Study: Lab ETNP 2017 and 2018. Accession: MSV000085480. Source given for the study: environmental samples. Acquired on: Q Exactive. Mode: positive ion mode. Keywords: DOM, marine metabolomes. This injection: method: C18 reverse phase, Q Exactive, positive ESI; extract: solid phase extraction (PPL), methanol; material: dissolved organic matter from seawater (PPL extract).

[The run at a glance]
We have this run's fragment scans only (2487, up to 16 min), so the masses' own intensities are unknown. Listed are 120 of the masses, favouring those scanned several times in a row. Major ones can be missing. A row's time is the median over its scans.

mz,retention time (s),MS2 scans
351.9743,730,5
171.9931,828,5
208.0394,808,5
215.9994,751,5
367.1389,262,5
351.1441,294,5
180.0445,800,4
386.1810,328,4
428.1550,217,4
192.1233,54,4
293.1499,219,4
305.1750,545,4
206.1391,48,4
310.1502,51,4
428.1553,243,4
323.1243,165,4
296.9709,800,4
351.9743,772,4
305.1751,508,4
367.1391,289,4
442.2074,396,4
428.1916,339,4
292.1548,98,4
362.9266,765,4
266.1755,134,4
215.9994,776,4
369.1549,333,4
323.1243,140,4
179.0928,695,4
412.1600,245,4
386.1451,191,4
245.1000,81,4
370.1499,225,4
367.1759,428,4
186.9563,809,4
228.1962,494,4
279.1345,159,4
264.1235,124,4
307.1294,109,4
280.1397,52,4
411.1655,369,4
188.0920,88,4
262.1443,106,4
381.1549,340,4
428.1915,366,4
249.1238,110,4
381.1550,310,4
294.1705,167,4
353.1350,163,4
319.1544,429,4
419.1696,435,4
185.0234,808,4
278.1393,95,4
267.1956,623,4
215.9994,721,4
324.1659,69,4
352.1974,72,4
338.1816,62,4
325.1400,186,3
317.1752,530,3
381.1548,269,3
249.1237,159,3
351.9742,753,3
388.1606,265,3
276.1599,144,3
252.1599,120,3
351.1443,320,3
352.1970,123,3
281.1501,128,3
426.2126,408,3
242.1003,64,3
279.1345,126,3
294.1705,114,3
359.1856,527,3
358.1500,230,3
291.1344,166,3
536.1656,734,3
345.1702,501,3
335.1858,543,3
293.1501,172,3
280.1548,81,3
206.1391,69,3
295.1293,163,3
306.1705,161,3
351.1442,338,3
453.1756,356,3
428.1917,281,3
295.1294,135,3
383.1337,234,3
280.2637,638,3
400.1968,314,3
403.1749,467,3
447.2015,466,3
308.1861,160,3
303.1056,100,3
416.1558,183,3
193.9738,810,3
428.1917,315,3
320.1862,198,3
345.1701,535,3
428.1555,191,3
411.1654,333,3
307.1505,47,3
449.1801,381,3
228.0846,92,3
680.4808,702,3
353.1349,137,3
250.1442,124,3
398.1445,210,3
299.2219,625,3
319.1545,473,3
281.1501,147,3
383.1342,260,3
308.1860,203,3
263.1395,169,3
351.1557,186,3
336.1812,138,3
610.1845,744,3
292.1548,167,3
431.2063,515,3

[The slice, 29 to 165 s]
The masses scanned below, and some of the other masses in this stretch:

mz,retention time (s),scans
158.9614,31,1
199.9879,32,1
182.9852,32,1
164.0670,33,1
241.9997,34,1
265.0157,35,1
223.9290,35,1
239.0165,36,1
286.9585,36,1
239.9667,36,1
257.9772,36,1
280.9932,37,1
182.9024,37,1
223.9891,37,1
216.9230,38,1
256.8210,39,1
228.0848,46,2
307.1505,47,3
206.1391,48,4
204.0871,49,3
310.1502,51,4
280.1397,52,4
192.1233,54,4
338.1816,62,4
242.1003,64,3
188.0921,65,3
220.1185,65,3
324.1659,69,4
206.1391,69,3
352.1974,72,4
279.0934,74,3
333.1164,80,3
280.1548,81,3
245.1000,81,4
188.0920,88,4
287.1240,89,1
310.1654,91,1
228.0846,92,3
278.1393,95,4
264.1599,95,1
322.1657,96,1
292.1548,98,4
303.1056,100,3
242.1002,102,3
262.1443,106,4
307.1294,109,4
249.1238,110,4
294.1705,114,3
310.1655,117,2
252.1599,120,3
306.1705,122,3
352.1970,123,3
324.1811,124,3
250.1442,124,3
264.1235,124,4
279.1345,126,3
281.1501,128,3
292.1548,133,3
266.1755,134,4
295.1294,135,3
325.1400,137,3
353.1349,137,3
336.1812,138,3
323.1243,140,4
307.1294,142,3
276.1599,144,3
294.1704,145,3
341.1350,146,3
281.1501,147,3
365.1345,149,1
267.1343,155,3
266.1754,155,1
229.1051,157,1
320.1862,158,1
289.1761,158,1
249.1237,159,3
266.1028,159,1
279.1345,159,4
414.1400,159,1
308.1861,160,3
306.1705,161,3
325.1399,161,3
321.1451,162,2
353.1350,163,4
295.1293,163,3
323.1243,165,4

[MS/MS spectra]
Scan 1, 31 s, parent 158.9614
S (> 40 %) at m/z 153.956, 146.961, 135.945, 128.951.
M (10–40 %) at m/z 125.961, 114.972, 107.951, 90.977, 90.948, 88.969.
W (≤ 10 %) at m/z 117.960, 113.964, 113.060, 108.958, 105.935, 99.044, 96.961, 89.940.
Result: Reads as salt cluster ion.

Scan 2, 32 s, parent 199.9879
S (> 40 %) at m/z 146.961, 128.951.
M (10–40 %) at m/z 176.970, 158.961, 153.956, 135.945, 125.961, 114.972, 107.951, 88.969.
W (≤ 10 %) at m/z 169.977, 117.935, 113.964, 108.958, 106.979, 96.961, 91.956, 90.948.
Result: Reads as inorganic or metal-containing ion.

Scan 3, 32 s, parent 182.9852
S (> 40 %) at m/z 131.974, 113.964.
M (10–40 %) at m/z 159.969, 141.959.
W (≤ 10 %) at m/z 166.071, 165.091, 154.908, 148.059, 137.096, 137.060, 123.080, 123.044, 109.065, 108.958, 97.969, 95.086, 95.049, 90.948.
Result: Reads as inorganic or metal-containing ion. This scan alone may not settle the call.

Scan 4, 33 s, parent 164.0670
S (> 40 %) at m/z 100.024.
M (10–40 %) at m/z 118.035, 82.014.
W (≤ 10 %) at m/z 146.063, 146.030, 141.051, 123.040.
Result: Likely magnesium adduct ion: MgC6H10N3O+.

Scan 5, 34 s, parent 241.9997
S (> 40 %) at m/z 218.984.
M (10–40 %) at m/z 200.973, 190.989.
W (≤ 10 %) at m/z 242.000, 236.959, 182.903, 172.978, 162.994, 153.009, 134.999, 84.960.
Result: Reads as inorganic or metal-containing ion.

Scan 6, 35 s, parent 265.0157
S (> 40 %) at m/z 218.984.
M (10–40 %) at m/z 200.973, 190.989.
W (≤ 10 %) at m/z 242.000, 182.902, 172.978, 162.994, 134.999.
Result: Reads as metal adduct ion.

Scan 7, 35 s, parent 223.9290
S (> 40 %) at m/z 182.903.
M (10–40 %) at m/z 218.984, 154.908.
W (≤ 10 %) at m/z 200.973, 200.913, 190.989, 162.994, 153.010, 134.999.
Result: Reads as inorganic or metal-containing ion.

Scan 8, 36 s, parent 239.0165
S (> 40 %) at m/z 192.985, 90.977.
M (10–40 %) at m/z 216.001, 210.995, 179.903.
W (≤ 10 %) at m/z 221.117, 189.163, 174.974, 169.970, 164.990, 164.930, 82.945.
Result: Reads as inorganic or metal-containing ion.

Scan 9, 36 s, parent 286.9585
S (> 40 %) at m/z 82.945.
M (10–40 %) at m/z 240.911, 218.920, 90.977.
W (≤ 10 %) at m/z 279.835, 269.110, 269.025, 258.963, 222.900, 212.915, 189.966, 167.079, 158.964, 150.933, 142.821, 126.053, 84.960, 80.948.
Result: Reads as inorganic or metal-containing ion.

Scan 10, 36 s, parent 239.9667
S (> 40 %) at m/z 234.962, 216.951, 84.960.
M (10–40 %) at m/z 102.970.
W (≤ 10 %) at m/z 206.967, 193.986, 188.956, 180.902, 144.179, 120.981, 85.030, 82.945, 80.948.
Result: Reads as inorganic or metal-containing ion.

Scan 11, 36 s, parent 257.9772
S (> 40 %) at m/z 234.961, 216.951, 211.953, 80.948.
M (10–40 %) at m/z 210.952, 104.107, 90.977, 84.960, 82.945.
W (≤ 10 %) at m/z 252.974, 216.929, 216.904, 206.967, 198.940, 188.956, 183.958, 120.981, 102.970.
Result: Reads as inorganic or metal-containing ion.

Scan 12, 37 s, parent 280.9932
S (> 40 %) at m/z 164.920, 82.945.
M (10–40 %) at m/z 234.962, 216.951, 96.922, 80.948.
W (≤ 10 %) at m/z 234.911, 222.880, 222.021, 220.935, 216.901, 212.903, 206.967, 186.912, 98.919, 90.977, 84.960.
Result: Reads as inorganic or metal-containing ion.

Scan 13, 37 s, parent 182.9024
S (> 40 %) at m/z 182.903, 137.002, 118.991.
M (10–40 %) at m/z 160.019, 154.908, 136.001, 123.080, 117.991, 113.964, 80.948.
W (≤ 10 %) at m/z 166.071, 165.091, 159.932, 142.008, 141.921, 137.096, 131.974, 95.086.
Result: Reads as inorganic or metal-containing ion. This scan alone may not settle the call.

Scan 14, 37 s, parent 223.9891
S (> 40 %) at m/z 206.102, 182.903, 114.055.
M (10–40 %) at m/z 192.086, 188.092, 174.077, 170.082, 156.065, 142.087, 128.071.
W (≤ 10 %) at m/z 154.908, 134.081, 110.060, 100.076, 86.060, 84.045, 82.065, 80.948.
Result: Reads as inorganic or metal-containing ion. This scan alone may not settle the call.

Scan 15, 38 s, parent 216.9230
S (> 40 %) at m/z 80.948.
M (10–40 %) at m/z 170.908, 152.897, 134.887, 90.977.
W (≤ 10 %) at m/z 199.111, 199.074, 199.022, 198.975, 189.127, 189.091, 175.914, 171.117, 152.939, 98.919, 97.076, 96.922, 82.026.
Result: Likely salt cluster ion: C2O2ClF3Na3+.

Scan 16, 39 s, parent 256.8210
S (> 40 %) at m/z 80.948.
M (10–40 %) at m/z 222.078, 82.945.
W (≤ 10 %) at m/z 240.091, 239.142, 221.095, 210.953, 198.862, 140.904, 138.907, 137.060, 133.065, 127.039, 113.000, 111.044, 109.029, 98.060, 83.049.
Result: Reads as inorganic or metal-containing ion.

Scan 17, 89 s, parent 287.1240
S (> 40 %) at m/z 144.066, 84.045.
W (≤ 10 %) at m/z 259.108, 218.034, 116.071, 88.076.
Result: The ion is C12H19N2O6+. Likely class: Carboxylic acids and derivatives.
Annotated peaks:
84.045: C4H6NO+
116.071: C5H10NO2+
144.066: C6H10NO3+

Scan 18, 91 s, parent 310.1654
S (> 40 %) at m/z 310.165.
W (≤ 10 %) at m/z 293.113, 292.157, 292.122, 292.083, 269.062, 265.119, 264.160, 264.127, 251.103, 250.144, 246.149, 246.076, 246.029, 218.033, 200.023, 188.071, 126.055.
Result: The ion is C16H24NO5+. Another ion of the same compound would help confirm this.

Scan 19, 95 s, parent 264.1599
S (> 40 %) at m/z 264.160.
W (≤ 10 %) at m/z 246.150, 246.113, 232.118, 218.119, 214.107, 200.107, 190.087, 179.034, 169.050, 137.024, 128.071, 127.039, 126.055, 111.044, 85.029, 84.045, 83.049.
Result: Ion formula probably C15H22NO3+. This scan alone may not settle the call.
Annotated peaks:
83.049: C5H7O+
84.045: C4H6NO+
85.029: C4H5O2+
111.044: C6H7O2+
126.055: C6H8NO2+
127.039: C6H7O3+
128.071: C6H10NO2+
137.024: C7H5O3+
190.087: C11H12NO2+
200.107: C13H14NO+
218.119: C13H16NO2+
246.150: C15H20NO2+
264.160: C15H22NO3+ precursor

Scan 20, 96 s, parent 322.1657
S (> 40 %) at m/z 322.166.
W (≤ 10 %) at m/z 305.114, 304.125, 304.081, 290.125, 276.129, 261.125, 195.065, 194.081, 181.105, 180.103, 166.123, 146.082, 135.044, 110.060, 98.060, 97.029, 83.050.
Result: Ion formula probably C17H24NO5+. This scan alone may not settle the call.
Annotated peaks:
83.050: C5H7O+
97.029: C5H5O2+
98.060: C5H8NO+
110.060: C6H8NO+
135.044: C8H7O2+
146.082: C6H12NO3+
166.123: C10H16NO+
180.103: C10H14NO2+
194.081: C10H12NO3+
195.065: C10H11O4+
322.166: C17H24NO5+ precursor

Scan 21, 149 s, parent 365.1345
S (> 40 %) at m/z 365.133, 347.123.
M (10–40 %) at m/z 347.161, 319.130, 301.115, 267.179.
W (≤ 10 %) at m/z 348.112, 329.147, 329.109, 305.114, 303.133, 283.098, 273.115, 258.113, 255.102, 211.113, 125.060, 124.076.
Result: The ion is C17H21N2O7+.
Annotated peaks:
124.076: C7H10NO+
125.060: C7H9O2+
211.113: C15H15O+
255.102: C16H15O3+
258.113: C15H16NO3+
305.114: C15H17N2O5+
319.130: C16H19N2O5+
347.123: C17H19N2O6+
365.133: C17H21N2O7+ precursor

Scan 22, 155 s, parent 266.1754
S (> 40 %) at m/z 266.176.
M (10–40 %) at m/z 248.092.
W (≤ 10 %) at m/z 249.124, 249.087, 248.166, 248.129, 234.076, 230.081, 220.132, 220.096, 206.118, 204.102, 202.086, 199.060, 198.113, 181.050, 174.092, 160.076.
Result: The ion is C15H24NO3+. This scan alone may not settle the call.

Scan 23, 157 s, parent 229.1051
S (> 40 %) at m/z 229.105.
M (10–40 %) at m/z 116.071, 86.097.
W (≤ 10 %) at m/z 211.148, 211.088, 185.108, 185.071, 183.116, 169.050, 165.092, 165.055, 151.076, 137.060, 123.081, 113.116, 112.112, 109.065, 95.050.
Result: Small ions: 86.097 C5H12N+.

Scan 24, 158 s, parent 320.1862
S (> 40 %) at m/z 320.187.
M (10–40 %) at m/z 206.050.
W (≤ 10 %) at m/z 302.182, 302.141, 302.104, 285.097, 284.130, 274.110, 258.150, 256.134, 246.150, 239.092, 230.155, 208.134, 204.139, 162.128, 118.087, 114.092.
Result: The ion is C18H26NO4+. This scan alone may not settle the call.

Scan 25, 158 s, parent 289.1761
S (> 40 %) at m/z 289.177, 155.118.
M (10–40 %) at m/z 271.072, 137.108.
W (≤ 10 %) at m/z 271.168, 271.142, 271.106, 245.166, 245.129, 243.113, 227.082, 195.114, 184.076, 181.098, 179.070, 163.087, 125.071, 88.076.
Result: Ion formula probably C13H25N2O5+. Another ion of the same compound would help confirm this.
Annotated peaks:
88.076: C4H10NO+
125.071: C6H9N2O+
137.108: C8H13N2+
155.118: C8H15N2O+
179.070: C10H11O3+
195.114: C10H15N2O2+
289.177: C13H25N2O5+ precursor

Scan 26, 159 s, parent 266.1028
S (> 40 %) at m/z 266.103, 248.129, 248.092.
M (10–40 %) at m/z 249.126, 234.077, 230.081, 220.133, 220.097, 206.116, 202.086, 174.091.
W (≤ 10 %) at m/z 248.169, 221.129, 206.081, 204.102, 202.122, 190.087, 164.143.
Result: Ion C13H16NO5+, likely [M+H]+ of C13H15NO5; structure open.
Annotated peaks:
174.091: C11H12NO+
190.087: C11H12NO2+
202.086: C12H12NO2+
204.102: C12H14NO2+
206.081: C11H12NO3+
220.097: C12H14NO3+
230.081: C13H12NO3+
234.077: C12H12NO4+
248.092: C13H14NO4+
266.103: C13H16NO5+ precursor

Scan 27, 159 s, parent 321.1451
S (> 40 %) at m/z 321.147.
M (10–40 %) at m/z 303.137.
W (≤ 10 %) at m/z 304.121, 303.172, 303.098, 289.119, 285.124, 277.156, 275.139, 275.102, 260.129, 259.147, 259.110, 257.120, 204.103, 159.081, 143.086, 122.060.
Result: Ion formula probably C16H21N2O5+. This scan alone may not settle the call.

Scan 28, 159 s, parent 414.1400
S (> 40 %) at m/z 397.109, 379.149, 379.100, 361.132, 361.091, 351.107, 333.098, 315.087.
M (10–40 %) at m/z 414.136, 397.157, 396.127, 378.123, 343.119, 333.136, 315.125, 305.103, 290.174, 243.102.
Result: The ion is C18H24NO10+.

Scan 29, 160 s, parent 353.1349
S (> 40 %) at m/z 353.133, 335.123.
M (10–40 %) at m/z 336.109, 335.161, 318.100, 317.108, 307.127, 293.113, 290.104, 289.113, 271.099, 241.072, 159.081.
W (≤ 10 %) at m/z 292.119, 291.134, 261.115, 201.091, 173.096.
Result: Ion formula probably C16H21N2O7+.

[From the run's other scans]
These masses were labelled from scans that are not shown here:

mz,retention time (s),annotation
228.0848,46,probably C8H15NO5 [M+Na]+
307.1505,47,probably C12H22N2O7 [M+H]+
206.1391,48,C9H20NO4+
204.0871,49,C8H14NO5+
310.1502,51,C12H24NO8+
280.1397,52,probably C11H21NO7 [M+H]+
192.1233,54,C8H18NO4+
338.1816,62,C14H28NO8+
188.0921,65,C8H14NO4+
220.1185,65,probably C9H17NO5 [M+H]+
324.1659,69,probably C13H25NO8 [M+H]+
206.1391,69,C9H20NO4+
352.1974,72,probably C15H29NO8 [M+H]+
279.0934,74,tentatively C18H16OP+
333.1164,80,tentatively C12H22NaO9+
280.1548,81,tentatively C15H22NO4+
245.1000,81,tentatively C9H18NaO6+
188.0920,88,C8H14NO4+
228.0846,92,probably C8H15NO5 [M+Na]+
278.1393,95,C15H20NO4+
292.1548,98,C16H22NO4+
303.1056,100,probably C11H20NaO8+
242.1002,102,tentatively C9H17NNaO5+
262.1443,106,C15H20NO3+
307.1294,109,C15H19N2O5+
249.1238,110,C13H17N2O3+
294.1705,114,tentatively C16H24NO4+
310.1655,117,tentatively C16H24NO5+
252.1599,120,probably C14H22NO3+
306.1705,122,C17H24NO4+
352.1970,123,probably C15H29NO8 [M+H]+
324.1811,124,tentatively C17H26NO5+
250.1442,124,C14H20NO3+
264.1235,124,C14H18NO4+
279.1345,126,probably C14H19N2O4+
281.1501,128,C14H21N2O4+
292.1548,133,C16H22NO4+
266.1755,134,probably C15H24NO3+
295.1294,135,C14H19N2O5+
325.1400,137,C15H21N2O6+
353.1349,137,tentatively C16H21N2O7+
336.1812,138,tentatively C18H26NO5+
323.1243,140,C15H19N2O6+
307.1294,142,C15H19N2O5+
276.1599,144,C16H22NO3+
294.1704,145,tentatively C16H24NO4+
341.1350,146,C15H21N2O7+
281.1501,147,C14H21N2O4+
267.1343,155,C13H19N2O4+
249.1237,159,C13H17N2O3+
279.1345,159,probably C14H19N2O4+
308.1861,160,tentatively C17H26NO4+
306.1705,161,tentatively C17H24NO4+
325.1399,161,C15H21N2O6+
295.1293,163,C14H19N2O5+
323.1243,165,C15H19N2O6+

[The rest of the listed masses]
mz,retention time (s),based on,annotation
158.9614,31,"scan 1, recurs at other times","probably a salt cluster ion (perhaps background, or a peak's tail)"
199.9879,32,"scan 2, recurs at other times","probably an inorganic or metal-containing ion (perhaps background, or a peak's tail)"
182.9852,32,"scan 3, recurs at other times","probably an inorganic or metal-containing ion (perhaps background, or a peak's tail)"
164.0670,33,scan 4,probably a magnesium adduct ion
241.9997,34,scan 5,probably an inorganic or metal-containing ion
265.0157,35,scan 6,probably a metal adduct ion
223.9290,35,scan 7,probably an inorganic or metal-containing ion
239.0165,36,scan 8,probably an inorganic or metal-containing ion
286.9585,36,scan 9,probably an inorganic or metal-containing ion
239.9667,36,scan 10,probably an inorganic or metal-containing ion
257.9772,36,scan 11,probably an inorganic or metal-containing ion
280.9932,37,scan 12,probably an inorganic or metal-containing ion
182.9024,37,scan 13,probably an inorganic or metal-containing ion
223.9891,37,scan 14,probably an inorganic or metal-containing ion
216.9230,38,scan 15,probably a salt cluster ion
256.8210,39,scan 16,probably an inorganic or metal-containing ion
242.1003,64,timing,probably [M+Na]+ of the molecule that gives 220.1185 (C9H17NO5)
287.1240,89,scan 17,C12H19N2O6+
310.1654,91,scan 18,probably C16H24NO5+
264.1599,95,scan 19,tentatively C15H22NO3+
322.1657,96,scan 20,tentatively C17H24NO5+
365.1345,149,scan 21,C17H21N2O7+
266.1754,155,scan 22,probably C15H24NO3+
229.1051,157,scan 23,not assigned
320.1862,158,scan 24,probably C18H26NO4+
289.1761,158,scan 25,tentatively C13H25N2O5+
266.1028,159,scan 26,probably C13H15NO5 [M+H]+
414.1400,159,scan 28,probably C18H24NO10+
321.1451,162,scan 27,tentatively C16H21N2O5+
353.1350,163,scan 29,tentatively C16H21N2O7+

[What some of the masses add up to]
- At 65 s, 2 masses probably come from one molecule, C9H17NO5: 220.1185 [M+H]+ and 242.1003 [M+Na]+.